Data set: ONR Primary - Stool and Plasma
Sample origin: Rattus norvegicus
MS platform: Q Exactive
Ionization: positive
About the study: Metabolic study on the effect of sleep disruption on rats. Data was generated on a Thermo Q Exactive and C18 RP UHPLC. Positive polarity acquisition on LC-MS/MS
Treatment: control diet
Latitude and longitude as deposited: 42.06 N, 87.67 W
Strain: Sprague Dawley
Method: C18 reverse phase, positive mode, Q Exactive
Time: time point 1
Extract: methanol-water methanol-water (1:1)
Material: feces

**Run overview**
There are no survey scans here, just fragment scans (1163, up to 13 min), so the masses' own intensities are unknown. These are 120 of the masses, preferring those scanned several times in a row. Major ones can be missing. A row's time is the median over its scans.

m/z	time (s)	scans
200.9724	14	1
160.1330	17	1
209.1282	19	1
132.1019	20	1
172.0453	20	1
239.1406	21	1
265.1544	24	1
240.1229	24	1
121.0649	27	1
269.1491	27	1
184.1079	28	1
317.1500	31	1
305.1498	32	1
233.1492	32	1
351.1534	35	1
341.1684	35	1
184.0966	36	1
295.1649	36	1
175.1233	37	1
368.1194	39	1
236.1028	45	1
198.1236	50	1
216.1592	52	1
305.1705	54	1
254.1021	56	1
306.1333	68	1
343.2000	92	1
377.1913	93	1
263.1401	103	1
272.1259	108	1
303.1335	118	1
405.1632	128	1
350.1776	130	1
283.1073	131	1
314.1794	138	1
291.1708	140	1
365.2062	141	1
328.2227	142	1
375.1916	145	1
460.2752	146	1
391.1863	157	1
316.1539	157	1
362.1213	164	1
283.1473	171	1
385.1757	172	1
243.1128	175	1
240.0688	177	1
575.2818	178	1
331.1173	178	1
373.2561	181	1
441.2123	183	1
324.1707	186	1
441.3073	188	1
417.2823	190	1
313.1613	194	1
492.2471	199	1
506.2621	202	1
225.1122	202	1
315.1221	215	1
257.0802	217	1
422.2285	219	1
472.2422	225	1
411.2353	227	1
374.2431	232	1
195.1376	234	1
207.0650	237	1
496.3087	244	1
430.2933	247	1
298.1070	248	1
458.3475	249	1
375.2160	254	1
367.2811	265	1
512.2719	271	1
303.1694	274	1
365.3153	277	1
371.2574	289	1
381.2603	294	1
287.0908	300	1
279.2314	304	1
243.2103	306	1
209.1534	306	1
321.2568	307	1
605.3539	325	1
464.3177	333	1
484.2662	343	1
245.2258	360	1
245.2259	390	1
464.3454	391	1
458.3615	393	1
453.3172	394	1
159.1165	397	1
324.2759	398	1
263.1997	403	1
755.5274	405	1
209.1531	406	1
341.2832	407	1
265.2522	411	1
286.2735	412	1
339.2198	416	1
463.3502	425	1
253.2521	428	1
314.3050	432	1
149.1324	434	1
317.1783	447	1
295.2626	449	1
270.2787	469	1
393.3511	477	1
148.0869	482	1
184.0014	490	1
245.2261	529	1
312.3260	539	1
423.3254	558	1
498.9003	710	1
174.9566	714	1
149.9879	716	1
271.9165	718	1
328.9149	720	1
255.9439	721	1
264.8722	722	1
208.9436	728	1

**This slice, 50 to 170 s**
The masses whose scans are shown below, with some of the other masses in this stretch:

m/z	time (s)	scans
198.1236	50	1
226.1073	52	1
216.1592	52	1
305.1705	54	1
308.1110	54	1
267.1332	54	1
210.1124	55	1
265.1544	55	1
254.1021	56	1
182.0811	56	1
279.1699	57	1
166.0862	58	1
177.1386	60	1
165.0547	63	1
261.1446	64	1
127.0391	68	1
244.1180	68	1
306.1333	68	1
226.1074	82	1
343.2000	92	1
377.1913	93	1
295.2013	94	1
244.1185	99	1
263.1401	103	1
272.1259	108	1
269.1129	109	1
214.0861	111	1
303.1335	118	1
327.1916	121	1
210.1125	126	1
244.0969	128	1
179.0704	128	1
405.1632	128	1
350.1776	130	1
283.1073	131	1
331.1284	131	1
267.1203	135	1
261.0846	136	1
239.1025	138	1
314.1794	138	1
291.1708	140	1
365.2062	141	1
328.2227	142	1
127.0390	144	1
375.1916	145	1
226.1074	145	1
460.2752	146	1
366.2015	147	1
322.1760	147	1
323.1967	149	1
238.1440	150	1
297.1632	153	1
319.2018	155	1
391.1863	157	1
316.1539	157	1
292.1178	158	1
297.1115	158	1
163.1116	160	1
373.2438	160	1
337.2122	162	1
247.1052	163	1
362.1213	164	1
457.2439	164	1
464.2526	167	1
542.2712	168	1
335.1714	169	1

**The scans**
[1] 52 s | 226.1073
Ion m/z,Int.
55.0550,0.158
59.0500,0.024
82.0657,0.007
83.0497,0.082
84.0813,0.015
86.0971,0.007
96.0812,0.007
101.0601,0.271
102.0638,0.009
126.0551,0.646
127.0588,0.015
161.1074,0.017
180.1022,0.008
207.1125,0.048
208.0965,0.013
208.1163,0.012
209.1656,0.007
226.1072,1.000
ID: Ion C11H16NO4+, likely [M+H]+ of C11H15NO4; structure open. Estimated probability 0.94.
Peak assignments:
- 55.0550 C4H7+ (loss of C7H9NO4)
- 83.0497 C5H7O+ (loss of C6H9NO3)
- 101.0601 C5H9O2+ (loss of C6H7NO2)
- 126.0551 C6H8NO2+ (loss of C5H8O2)
- 226.1072 C11H16NO4+ precursor
Ranked candidates for C11H15NO4 [M+H]+:
- 5-(3-hydroxy-2-methyl-4-oxo-1-pyridinyl)pentanoic acid, Cc1c(O)c(=O)ccn1CCCCC(=O)O, p=0.17
- Cc1cc(O)cc(=O)n1CCCCC(=O)O (in silico), p=0.06
- other, p=0.77

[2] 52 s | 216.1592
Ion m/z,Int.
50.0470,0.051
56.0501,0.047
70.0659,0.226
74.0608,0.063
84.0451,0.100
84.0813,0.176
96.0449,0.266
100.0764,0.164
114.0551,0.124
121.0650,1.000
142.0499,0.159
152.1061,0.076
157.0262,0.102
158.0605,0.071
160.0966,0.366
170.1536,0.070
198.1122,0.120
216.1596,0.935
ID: Ion C11H22NO3+, likely [M+H]+ of C11H21NO3; structure open. Estimated probability 0.83.
Peak assignments:
- 56.0501 C3H6N+ (loss of C8H16O3)
- 70.0659 C4H8N+ (loss of C7H14O3)
- 74.0608 C3H8NO+ (loss of C8H14O2)
- 84.0451 C4H6NO+ (loss of C7H16O2)
- 84.0813 C5H10N+ (loss of C6H12O3)
- 96.0449 C5H6NO+
- 100.0764 C5H10NO+ (loss of C6H12O2)
- 114.0551 C5H8NO2+ (loss of C6H14O)
- 121.0650 C8H9O+
- 160.0966 C7H14NO3+ (loss of C4H8)
- 170.1536 C10H20NO+ (loss of CH2O2)
- 216.1596 C11H22NO3+ precursor
Ranked candidates for C11H21NO3 [M+H]+:
- CC(=O)CC(C)NC(CC(C)C)C(=O)O, p=0.08
- CCC=CCCCNC(C(=O)O)C(C)O, p=0.05
- CCC(C)C(NC(C)CC(C)=O)C(=O)O, p=0.03
- other, p=0.84

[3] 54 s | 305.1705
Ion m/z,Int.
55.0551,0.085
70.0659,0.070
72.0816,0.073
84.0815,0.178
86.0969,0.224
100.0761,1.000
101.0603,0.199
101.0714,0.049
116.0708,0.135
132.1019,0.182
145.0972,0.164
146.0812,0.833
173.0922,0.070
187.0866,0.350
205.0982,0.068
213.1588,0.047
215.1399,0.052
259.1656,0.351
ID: Ion C13H25N2O6+, likely [M+H]+ of C13H24N2O6; structure open. Estimated probability 0.97. Class: Carboxylic acids and derivatives.
Peak assignments:
- 55.0551 C4H7+
- 70.0659 C4H8N+
- 72.0816 C4H10N+
- 84.0815 C5H10N+
- 86.0969 C5H12N+
- 100.0761 C5H10NO+
- 101.0603 C5H9O2+
- 101.0714 C4H9N2O+
- 116.0708 C5H10NO2+ (loss of C8H15NO4)
- 132.1019 C6H14NO2+ (loss of C7H11NO4)
- 145.0972 C6H13N2O2+ (loss of C7H12O4)
- 146.0812 C6H12NO3+ (loss of C7H13NO3)
- 173.0922 C7H13N2O3+ (loss of C6H12O3)
- 187.0866 C11H11N2O+
- 205.0982 C11H13N2O2+
- 215.1399 C10H19N2O3+ (loss of C3H6O3)
- 259.1656 C12H23N2O4+ (loss of CH2O2)
Ranked candidates for C13H24N2O6 [M+H]+:
- CCC(C)C(NC(=O)C(NC(C)C(=O)O)C(C)O)C(=O)O (in silico), p=0.05
- CCC(C)C(NC(=O)C(C)NC(C(=O)O)C(C)O)C(=O)O (in silico), p=0.05
- other, p=0.90

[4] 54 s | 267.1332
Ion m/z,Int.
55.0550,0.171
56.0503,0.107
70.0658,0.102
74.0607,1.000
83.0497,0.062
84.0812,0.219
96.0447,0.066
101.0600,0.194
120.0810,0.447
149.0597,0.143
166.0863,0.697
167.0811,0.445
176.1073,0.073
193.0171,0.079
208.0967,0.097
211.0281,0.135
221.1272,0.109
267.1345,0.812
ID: Level 3: C13H18N2O4 | [M+H]+ | H-Thr-Phe-OH or isomer | CC(O)C(N)C(=O)NC(Cc1ccccc1)C(=O)O.
Peak assignments:
- 56.0503 C3H6N+
- 70.0658 C4H8N+ (loss of C9H11NO4)
- 74.0607 C3H8NO+ (loss of C10H11NO3)
- 84.0812 C5H10N+ (loss of C8H9NO4)
- 96.0447 C5H6NO+ (loss of C8H13NO3)
- 120.0810 C8H10N+ (loss of C5H9NO4)
- 149.0597 C9H9O2+ (loss of C4H10N2O2)
- 166.0863 C9H12NO2+ (loss of C4H7NO2)
- 267.1345 C13H19N2O4+ precursor

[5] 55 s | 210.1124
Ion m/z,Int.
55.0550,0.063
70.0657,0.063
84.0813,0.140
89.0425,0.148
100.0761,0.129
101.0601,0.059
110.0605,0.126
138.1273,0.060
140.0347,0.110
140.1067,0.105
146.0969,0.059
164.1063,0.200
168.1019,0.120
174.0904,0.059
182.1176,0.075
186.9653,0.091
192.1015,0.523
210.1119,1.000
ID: Ion formula C11H16NO3+; adduct and structure open. Estimated probability 0.94.
Peak assignments:
- 55.0550 C4H7+ (loss of C7H9NO3)
- 70.0657 C4H8N+ (loss of C7H8O3)
- 84.0813 C5H10N+ (loss of C6H6O3)
- 100.0761 C5H10NO+ (loss of C6H6O2)
- 101.0601 C5H9O2+ (loss of C6H7NO)
- 110.0605 C6H8NO+ (loss of C5H8O2)
- 138.1273 C9H16N+ (loss of C2O3)
- 140.0347 C6H6NO3+ (loss of C5H10)
- 140.1067 C8H14NO+ (loss of C3H2O2)
- 146.0969 C10H12N+ (loss of CH2O2 + H2O)
- 164.1063 C10H14NO+ (loss of CH2O2)
- 168.1019 C9H14NO2+ (loss of C2H2O)
- 182.1176 C10H16NO2+ (loss of CO)
- 192.1015 C11H14NO2+ (loss of H2O)
- 210.1119 C11H16NO3+ precursor

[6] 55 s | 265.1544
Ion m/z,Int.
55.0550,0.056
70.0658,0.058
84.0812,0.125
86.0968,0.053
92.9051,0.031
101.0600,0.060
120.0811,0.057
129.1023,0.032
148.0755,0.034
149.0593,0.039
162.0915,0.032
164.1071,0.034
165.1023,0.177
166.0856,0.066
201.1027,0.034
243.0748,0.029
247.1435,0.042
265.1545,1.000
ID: Ion formula C14H21N2O3+; adduct and structure open. Estimated probability 0.99.
Peak assignments:
- 55.0550 C4H7+
- 70.0658 C4H8N+ (loss of C10H13NO3)
- 84.0812 C5H10N+ (loss of C9H11NO3)
- 86.0968 C5H12N+ (loss of C9H9NO3)
- 101.0600 C5H9O2+ (loss of C9H12N2O)
- 120.0811 C8H10N+ (loss of C6H11NO3)
- 129.1023 C6H13N2O+ (loss of C8H8O2)
- 148.0755 C9H10NO+ (loss of C5H11NO2)
- 149.0593 C9H9O2+ (loss of C5H12N2O)
- 162.0915 C10H12NO+ (loss of C4H9NO2)
- 164.1071 C10H14NO+ (loss of C4H7NO2)
- 165.1023 C9H13N2O+ (loss of C5H8O2)
- 166.0856 C9H12NO2+ (loss of C5H9NO)
- 201.1027 C12H13N2O+
- 247.1435 C14H19N2O2+ (loss of H2O)
- 265.1545 C14H21N2O3+ precursor

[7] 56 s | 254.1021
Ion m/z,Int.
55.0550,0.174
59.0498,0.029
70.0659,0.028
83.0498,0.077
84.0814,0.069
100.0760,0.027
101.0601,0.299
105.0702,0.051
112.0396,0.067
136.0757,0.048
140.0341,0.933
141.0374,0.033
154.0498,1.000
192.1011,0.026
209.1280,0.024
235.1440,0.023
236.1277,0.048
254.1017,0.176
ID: Ion formula C12H16NO5+; adduct and structure open. Estimated probability 0.99.
Peak assignments:
- 55.0550 C4H7+ (loss of C8H9NO5)
- 83.0498 C5H7O+ (loss of C7H9NO4)
- 84.0814 C5H10N+ (loss of C7H6O5)
- 101.0601 C5H9O2+ (loss of C7H7NO3)
- 105.0702 C8H9+ (loss of C4H7NO5)
- 112.0396 C5H6NO2+ (loss of C7H10O3)
- 136.0757 C8H10NO+ (loss of C4H6O4)
- 140.0341 C6H6NO3+ (loss of C6H10O2)
- 154.0498 C7H8NO3+ (loss of C5H8O2)
- 254.1017 C12H16NO5+ precursor

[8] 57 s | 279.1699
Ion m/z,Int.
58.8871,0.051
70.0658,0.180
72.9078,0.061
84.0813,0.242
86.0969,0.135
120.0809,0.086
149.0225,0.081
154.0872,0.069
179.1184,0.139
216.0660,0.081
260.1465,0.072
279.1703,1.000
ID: Ion formula C15H23N2O3+; adduct and structure open. Estimated probability 0.92.
Peak assignments:
- 70.0658 C4H8N+
- 84.0813 C5H10N+ (loss of C10H13NO3)
- 86.0969 C5H12N+ (loss of C10H11NO3)
- 120.0809 C8H10N+ (loss of C7H13NO3)
- 154.0872 C8H12NO2+ (loss of C7H11NO)
- 179.1184 C10H15N2O+ (loss of C5H8O2)
- 279.1703 C15H23N2O3+ precursor
Ranked candidates for C15H22N2O3 [M+H]+:
- H-Leu-Phe-OH, CC(C)CC(N)C(=O)NC(Cc1ccccc1)C(=O)O, p=0.23
- other, p=0.77

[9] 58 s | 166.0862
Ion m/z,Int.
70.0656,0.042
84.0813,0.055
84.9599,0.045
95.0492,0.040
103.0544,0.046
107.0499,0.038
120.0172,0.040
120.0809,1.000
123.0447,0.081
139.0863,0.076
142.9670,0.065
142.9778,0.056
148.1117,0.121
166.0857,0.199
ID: Ion formula C9H12NO2+; adduct and structure open. Estimated probability 1.00.
Peak assignments:
- 70.0656 C4H8N+ (loss of C5H4O2)
- 84.0813 C5H10N+ (loss of C4H2O2)
- 103.0544 C8H7+ (loss of CH5NO2)
- 120.0809 C8H10N+ (loss of CH2O2)
- 123.0447 C7H7O2+ (loss of C2H5N)
- 166.0857 C9H12NO2+ precursor
Ranked candidates:
- Cinnamic acid, O=C(O)C=Cc1ccccc1 as [M+NH4]+, p=0.23
- Phenylalanine, NC(Cc1ccccc1)C(=O)O as [M+H]+, p=0.09
- other, p=0.68

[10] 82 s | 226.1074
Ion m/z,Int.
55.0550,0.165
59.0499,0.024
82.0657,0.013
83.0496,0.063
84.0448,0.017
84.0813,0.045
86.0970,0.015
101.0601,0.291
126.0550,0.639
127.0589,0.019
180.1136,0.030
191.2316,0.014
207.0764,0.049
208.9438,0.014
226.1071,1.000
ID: Ion C11H16NO4+, likely [M+H]+ of C11H15NO4; structure open. Estimated probability 0.93.
Peak assignments:
- 55.0550 C4H7+ (loss of C7H9NO4)
- 83.0496 C5H7O+ (loss of C6H9NO3)
- 84.0813 C5H10N+ (loss of C6H6O4)
- 101.0601 C5H9O2+ (loss of C6H7NO2)
- 126.0550 C6H8NO2+ (loss of C5H8O2)
- 226.1071 C11H16NO4+ precursor
Ranked candidates for C11H15NO4 [M+H]+:
- 5-(3-hydroxy-2-methyl-4-oxo-1-pyridinyl)pentanoic acid, Cc1c(O)c(=O)ccn1CCCCC(=O)O, p=0.17
- Cc1cc(O)cc(=O)n1CCCCC(=O)O (in silico), p=0.06
- other, p=0.77

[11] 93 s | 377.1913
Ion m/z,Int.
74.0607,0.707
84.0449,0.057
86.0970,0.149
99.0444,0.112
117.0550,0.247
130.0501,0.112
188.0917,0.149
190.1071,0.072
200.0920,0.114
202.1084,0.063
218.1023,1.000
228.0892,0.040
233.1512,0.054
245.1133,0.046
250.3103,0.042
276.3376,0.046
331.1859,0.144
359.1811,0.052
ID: Ion C16H29N2O8+, likely [M+H]+ of C16H28N2O8; structure open. Estimated probability 0.80.
Peak assignments:
- 74.0607 C3H8NO+
- 84.0449 C4H6NO+
- 86.0970 C5H12N+
- 99.0444 C5H7O2+
- 117.0550 C5H9O3+
- 130.0501 C5H8NO3+
- 188.0917 C8H14NO4+ (loss of C8H15NO4)
- 190.1071 C8H16NO4+ (loss of C8H13NO4)
- 200.0920 C9H14NO4+ (loss of C7H15NO4)
- 202.1084 C9H16NO4+ (loss of C7H13NO4)
- 218.1023 C9H16NO5+ (loss of C7H13NO3)
- 245.1133 C10H17N2O5+ (loss of C6H12O3)
- 331.1859 C15H27N2O6+ (loss of CH2O2)
- 359.1811 C16H27N2O7+ (loss of H2O)

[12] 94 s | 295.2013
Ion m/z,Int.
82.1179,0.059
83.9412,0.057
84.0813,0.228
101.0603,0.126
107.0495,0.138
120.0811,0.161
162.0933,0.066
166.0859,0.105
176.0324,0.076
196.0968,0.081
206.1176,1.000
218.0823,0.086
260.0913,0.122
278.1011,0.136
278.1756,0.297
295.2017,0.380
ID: Formula C16H26N2O3 ([M+H]+), rings plus double bonds: 5. No structure assigned.
Peak assignments:
- 84.0813 C5H10N+
- 101.0603 C5H9O2+ (loss of C11H18N2O)
- 107.0495 C7H7O+ (loss of C9H20N2O2)
- 120.0811 C8H10N+ (loss of C8H17NO3)
- 166.0859 C9H12NO2+ (loss of C7H15NO)
- 196.0968 C10H14NO3+ (loss of C6H13N)
- 206.1176 C12H16NO2+ (loss of C4H11NO)
- 278.1756 C16H24NO3+ (loss of NH3)
- 295.2017 C16H27N2O3+ precursor

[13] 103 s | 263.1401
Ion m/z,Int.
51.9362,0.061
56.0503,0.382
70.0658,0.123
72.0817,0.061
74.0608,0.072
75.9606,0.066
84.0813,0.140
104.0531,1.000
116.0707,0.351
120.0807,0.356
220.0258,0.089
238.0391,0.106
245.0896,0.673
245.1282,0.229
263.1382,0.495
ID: Small ions: 120.0807 C8H10N+, 116.0707 C5H10NO2+, 84.0813 C5H10N+, 74.0608 C3H8NO+, 70.0658 C4H8N+. Commonly read as 120.0807 (phenylalanine immonium), though other structures fit.

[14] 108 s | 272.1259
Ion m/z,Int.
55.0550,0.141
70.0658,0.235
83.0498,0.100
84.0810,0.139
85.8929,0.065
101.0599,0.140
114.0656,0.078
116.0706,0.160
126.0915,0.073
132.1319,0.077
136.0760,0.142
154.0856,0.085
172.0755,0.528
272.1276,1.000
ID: Small ions: 136.0760 C8H10NO+, 126.0915 C7H12NO+, 116.0706 C5H10NO2+, 101.0599 C5H9O2+, 84.0810 C5H10N+, 83.0498 C5H7O+, 70.0658 C4H8N+, 55.0550 C4H7+. Commonly read as 136.0760 (tyrosine immonium), 84.0810 (lysine or pipecolate immonium), 70.0658 (proline immonium), though other structures fit.

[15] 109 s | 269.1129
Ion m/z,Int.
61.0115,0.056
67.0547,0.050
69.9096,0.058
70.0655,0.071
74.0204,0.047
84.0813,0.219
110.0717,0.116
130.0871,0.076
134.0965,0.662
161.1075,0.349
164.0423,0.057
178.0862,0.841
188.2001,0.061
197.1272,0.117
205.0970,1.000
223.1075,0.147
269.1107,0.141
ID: Ion C12H17N2O5+, likely [M+H]+ of C12H16N2O5; structure open. Estimated probability 0.96.
Peak assignments:
- 67.0547 C5H7+
- 70.0655 C4H8N+ (loss of C8H9NO5)
- 84.0813 C5H10N+ (loss of C7H7NO5)
- 130.0871 C6H12NO2+ (loss of C6H5NO3)
- 134.0965 C9H12N+ (loss of C3H5NO5)
- 161.1075 C10H13N2+ (loss of C2H4O5)
- 178.0862 C10H12NO2+ (loss of C2H5NO3)
- 205.0970 C11H13N2O2+ (loss of CH2O2 + H2O)
- 223.1075 C11H15N2O3+ (loss of CH2O2)
- 269.1107 C12H17N2O5+ precursor
Ranked candidates for C12H16N2O5 [M+H]+:
- NC(CCCCn1c(C=O)ccc1C(=O)O)C(=O)O (in silico), p=0.18
- other, p=0.82

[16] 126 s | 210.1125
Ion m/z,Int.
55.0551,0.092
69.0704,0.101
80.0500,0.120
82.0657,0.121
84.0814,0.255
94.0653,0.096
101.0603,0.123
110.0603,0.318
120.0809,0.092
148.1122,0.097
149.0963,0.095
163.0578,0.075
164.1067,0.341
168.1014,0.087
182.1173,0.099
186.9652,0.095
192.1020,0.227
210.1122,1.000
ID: Ion formula C11H16NO3+; adduct and structure open. Estimated probability 0.99.
Peak assignments:
- 55.0551 C4H7+ (loss of C7H9NO3)
- 69.0704 C5H9+ (loss of C6H7NO3)
- 80.0500 C5H6N+ (loss of C6H10O3)
- 82.0657 C5H8N+ (loss of C6H8O3)
- 84.0814 C5H10N+ (loss of C6H6O3)
- 94.0653 C6H8N+ (loss of C5H8O3)
- 101.0603 C5H9O2+ (loss of C6H7NO)
- 110.0603 C6H8NO+ (loss of C5H8O2)
- 120.0809 C8H10N+ (loss of C3H6O3)
- 148.1122 C10H14N+ (loss of CH2O3)
- 149.0963 C10H13O+ (loss of CH3NO2)
- 164.1067 C10H14NO+ (loss of CH2O2)
- 168.1014 C9H14NO2+ (loss of C2H2O)
- 182.1173 C10H16NO2+ (loss of CO)
- 192.1020 C11H14NO2+ (loss of H2O)
- 210.1122 C11H16NO3+ precursor

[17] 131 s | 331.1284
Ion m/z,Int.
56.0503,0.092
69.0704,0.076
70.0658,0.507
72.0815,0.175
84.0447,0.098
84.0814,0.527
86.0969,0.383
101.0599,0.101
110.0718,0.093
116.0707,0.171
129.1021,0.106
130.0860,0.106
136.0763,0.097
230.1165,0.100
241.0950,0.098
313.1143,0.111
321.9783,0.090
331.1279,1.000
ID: Best formula C17H18N2O5 as [M+H]+; not identified further.
Peak assignments:
- 56.0503 C3H6N+
- 69.0704 C5H9+
- 70.0658 C4H8N+
- 72.0815 C4H10N+
- 84.0447 C4H6NO+
- 84.0814 C5H10N+
- 86.0969 C5H12N+
- 101.0599 C5H9O2+
- 116.0707 C5H10NO2+
- 129.1021 C6H13N2O+
- 130.0860 C6H12NO2+
- 136.0763 C8H10NO+ (loss of C9H9NO4)
- 241.0950 C11H15NO5+•
- 331.1279 C17H19N2O5+ precursor

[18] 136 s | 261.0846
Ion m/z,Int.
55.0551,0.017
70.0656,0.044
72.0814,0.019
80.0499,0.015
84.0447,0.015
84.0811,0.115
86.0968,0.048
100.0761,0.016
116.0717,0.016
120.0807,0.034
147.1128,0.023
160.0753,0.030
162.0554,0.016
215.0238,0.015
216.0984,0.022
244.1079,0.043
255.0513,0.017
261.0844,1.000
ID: Ion formula C11H14N2NaO4+; adduct and structure open. This ion alone may not settle the call. Estimated probability 0.95.
Peak assignments:
- 55.0551 C4H7+
- 70.0656 C4H8N+ (loss of C7H6NNaO4)
- 72.0814 C4H10N+ (loss of C7H4NNaO4)
- 80.0499 C5H6N+ (loss of C6H8NNaO4)
- 84.0447 C4H6NO+ (loss of C7H8NNaO3)
- 84.0811 C5H10N+ (loss of C6H4NNaO4)
- 86.0968 C5H12N+ (loss of C6H2NNaO4)
- 100.0761 C5H10NO+ (loss of C6H4NNaO3)
- 116.0717 C5H10NO2+ (loss of C6H4NNaO2)
- 120.0807 C8H10N+ (loss of C3H4NNaO4)
- 160.0753 C10H10NO+ (loss of CH4NNaO3)
- 162.0554 C9H8NO2+ (loss of C2H6NNaO2)
- 261.0844 C11H14N2NaO4+ precursor

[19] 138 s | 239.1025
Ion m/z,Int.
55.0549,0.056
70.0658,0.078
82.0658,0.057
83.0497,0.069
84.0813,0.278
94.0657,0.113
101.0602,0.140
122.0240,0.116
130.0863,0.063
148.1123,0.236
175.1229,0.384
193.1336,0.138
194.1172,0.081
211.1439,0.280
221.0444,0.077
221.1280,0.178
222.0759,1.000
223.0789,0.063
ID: Ion formula C11H15N2O4+; adduct and structure open. Estimated probability 0.97.
Peak assignments:
- 55.0549 C4H7+ (loss of C7H8N2O4)
- 70.0658 C4H8N+ (loss of C7H7NO4)
- 82.0658 C5H8N+ (loss of C6H7NO4)
- 83.0497 C5H7O+ (loss of C6H8N2O3)
- 84.0813 C5H10N+ (loss of C6H5NO4)
- 94.0657 C6H8N+ (loss of C5H7NO4)
- 101.0602 C5H9O2+ (loss of C6H6N2O2)
- 122.0240 C6H4NO2+ (loss of C5H11NO2)
- 130.0863 C6H12NO2+ (loss of C5H3NO2)
- 148.1123 C10H14N+ (loss of CHNO4)
- 222.0759 C11H12NO4+ (loss of NH3)

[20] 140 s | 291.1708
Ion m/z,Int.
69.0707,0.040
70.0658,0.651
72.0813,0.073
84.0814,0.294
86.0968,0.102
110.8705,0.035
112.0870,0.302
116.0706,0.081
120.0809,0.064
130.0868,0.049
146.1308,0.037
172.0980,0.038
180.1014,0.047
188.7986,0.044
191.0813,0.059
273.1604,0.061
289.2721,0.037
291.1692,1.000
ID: Tentative composition C16H23N2O3+. Estimated probability 0.64.
Peak assignments:
- 69.0707 C5H9+
- 70.0658 C4H8N+
- 72.0813 C4H10N+
- 84.0814 C5H10N+
- 86.0968 C5H12N+
- 116.0706 C5H10NO2+ (loss of C11H13NO)
- 120.0809 C8H10N+ (loss of C8H13NO3)
- 130.0868 C6H12NO2+ (loss of C10H11NO)
- 172.0980 C8H14NO3+ (loss of C8H9N)
- 180.1014 C10H14NO2+ (loss of C6H9NO)
- 191.0813 C10H11N2O2+ (loss of C6H12O)
- 273.1604 C16H21N2O2+ (loss of H2O)
- 291.1692 C16H23N2O3+ precursor

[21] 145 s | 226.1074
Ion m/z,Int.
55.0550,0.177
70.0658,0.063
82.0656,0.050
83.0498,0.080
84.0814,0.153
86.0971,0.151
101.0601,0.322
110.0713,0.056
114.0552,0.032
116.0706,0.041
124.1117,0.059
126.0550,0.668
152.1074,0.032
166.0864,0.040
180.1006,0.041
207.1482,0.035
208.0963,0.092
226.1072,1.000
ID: Ion C11H16NO4+, likely [M+H]+ of C11H15NO4; structure open. Estimated probability 0.74.
Peak assignments:
- 55.0550 C4H7+ (loss of C7H9NO4)
- 70.0658 C4H8N+ (loss of C7H8O4)
- 82.0656 C5H8N+ (loss of C6H8O4)
- 83.0498 C5H7O+ (loss of C6H9NO3)
- 84.0814 C5H10N+ (loss of C6H6O4)
- 86.0971 C5H12N+ (loss of C6H4O4)
- 101.0601 C5H9O2+ (loss of C6H7NO2)
- 114.0552 C5H8NO2+ (loss of C6H8O2)
- 116.0706 C5H10NO2+ (loss of C6H6O2)
- 124.1117 C8H14N+ (loss of C3H2O4)
- 126.0550 C6H8NO2+ (loss of C5H8O2)
- 152.1074 C9H14NO+ (loss of C2H2O3)
- 166.0864 C9H12NO2+ (loss of C2H4O2)
- 208.0963 C11H14NO3+ (loss of H2O)
- 226.1072 C11H16NO4+ precursor

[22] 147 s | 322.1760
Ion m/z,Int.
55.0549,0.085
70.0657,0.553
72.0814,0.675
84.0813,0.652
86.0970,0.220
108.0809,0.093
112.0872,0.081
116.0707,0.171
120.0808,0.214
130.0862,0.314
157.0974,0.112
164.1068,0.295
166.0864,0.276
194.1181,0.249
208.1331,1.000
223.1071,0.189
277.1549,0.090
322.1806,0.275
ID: Ion C16H24N3O4+, likely [M+H]+ of C16H23N3O4; structure open. Estimated probability 0.98.
Peak assignments:
- 55.0549 C4H7+
- 70.0657 C4H8N+
- 72.0814 C4H10N+
- 84.0813 C5H10N+
- 86.0970 C5H12N+
- 108.0809 C7H10N+
- 112.0872 C5H10N3+
- 116.0707 C5H10NO2+
- 120.0808 C8H10N+
- 130.0862 C6H12NO2+ (loss of C10H12N2O2)
- 157.0974 C7H13N2O2+ (loss of C9H11NO2)
- 164.1068 C10H14NO+ (loss of C6H10N2O3)
- 166.0864 C9H12NO2+ (loss of C7H12N2O2)
- 194.1181 C11H16NO2+ (loss of C5H8N2O2)
- 208.1331 C12H18NO2+ (loss of C4H6N2O2)
- 223.1071 C11H15N2O3+ (loss of C5H9NO)
- 277.1549 C15H21N2O3+ (loss of CH3NO)
Ranked candidates for C16H23N3O4 [M+H]+:
- Val-Gly-Phe, CC(C)C(N)C(=O)NCC(=O)NC(Cc1ccccc1)C(=O)O, p=0.18
- other, p=0.82

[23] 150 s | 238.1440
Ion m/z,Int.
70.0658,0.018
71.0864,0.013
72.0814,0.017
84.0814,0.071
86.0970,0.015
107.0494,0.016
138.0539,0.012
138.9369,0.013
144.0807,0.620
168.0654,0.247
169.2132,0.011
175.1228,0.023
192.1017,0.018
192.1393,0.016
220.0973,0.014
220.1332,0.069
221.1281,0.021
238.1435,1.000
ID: Tentative composition C13H20NO3+. Estimated probability 0.74.
Peak assignments:
- 84.0814 C5H10N+ (loss of C8H10O3)
- 144.0807 C10H10N+
- 168.0654 C8H10NO3+ (loss of C5H10)
- 220.1332 C13H18NO2+ (loss of H2O)
- 238.1435 C13H20NO3+ precursor

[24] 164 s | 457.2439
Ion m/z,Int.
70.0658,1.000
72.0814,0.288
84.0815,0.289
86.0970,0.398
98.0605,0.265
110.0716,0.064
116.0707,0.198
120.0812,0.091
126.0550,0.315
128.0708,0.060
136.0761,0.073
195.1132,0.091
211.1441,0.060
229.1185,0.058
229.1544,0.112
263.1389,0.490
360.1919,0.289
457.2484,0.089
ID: Ion C24H33N4O5+, likely [M+H]+ of C24H32N4O5; structure open. This scan alone may not settle the call. Estimated probability 0.92.
Peak assignments:
- 70.0658 C4H8N+
- 72.0814 C4H10N+
- 84.0815 C5H10N+
- 86.0970 C5H12N+
- 98.0605 C5H8NO+
- 110.0716 C5H8N3+
- 116.0707 C5H10NO2+
- 120.0812 C8H10N+
- 126.0550 C6H8NO2+
- 128.0708 C6H10NO2+
- 136.0761 C8H10NO+
- 195.1132 C10H15N2O2+
- 211.1441 C11H19N2O2+
- 229.1185 C10H17N2O4+
- 229.1544 C11H21N2O3+
- 263.1389 C14H19N2O3+ (loss of C10H14N2O2)
- 360.1919 C19H26N3O4+ (loss of C5H7NO)
- 457.2484 C24H33N4O5+ precursor
Ranked candidates for C24H32N4O5 [M+H]+:
- O=C(O)C(Cc1ccccc1)NC(=O)C1CCCN1C(=O)C1CCCN1C(=O)C1CCCN1 (in silico), p=0.20
- other, p=0.80

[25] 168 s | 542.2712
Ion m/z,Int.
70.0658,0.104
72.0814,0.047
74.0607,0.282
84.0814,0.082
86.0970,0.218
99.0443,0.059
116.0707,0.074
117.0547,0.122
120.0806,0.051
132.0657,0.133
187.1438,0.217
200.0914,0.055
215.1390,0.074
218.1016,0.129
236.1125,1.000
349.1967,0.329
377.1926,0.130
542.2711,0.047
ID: Ion C25H40N3O10+, likely [M+H]+ of C25H39N3O10; structure open. Estimated probability 0.96. Class: Carboxylic acids and derivatives.
Peak assignments:
- 70.0658 C4H8N+
- 72.0814 C4H10N+
- 74.0607 C3H8NO+
- 84.0814 C5H10N+
- 86.0970 C5H12N+
- 99.0443 C5H7O2+
- 116.0707 C5H10NO2+
- 117.0547 C5H9O3+
- 120.0806 C8H10N+
- 132.0657 C5H10NO3+
- 187.1438 C9H19N2O2+
- 200.0914 C9H14NO4+
- 215.1390 C10H19N2O3+
- 218.1016 C9H16NO5+
- 236.1125 C9H18NO6+
- 349.1967 C15H29N2O7+ (loss of C10H11NO3)
- 377.1926 C16H29N2O8+ (loss of C9H11NO2)
- 542.2711 C25H40N3O10+ precursor
Ranked candidates for C25H39N3O10 [M+H]+:
- CCC(C)C(NC(=O)C(NCC(=O)C(O)C(O)C(O)CO)C(C)O)C(=O)NC(Cc1ccccc1)C(=O)O (in silico), p=0.08
- CC(C)CC(NC(=O)C(NCC(=O)C(O)C(O)C(O)CO)C(C)O)C(=O)NC(Cc1ccccc1)C(=O)O (in silico), p=0.07
- other, p=0.85

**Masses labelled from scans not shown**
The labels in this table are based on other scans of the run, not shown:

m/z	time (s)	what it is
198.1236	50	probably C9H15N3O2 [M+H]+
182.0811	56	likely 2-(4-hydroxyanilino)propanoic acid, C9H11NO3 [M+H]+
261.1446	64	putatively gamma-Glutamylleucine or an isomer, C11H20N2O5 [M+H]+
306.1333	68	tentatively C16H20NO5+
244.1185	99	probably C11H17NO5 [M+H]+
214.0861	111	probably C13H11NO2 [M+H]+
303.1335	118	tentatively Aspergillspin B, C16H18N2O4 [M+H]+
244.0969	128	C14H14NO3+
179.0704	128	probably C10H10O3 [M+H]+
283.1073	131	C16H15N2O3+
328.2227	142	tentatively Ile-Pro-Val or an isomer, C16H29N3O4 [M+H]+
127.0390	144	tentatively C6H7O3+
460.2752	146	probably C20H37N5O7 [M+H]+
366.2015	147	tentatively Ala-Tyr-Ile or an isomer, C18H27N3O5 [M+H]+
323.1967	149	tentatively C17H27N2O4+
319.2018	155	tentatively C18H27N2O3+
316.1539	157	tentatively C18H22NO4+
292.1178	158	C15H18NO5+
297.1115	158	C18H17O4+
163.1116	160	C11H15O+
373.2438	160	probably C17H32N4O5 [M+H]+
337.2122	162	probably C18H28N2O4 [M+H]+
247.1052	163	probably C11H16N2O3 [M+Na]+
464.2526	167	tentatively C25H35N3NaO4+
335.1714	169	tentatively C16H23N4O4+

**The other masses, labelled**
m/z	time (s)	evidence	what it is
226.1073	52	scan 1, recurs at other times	probably C11H15NO4 [M+H]+ (perhaps background, or a peak's tail)
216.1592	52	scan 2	probably C11H21NO3 [M+H]+
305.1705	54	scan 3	probably C13H24N2O6 [M+H]+
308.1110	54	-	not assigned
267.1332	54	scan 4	tentatively H-Thr-Phe-OH or an isomer, C13H18N2O4 [M+H]+
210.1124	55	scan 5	C11H16NO3+
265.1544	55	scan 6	C14H21N2O3+
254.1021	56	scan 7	C12H16NO5+
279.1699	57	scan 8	C15H23N2O3+
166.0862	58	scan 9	C9H12NO2+
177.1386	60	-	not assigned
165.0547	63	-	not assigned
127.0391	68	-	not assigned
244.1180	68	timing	probably [M+H-NH3]+ of the molecule that gives 261.1446 (putatively gamma-Glutamylleucine or an isomer)
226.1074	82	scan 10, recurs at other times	probably C11H15NO4 [M+H]+ (perhaps background, or a peak's tail)
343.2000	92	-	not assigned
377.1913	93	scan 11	probably C16H28N2O8 [M+H]+
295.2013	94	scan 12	probably C16H26N2O3 [M+H]+
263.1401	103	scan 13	not assigned
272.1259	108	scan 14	not assigned
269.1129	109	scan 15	probably C12H16N2O5 [M+H]+
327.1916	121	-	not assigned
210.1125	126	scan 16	C11H16NO3+
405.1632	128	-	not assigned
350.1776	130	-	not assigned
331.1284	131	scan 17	probably C17H18N2O5 [M+H]+
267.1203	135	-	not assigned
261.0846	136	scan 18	probably C11H14N2NaO4+
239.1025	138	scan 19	C11H15N2O4+
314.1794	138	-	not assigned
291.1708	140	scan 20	tentatively C16H23N2O3+
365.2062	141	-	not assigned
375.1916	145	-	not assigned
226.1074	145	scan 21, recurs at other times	probably C11H15NO4 [M+H]+ (perhaps background, or a peak's tail)
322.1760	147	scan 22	probably C16H23N3O4 [M+H]+
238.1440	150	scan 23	tentatively C13H20NO3+
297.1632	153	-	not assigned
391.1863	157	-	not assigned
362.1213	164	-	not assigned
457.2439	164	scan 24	probably C24H32N4O5 [M+H]+
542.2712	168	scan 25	probably C25H39N3O10 [M+H]+

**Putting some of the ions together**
- At 64 s, 2 masses probably come from one molecule, putatively gamma-Glutamylleucine or an isomer (C11H20N2O5): 261.1446 [M+H]+ and 244.1180 [M+H-NH3]+.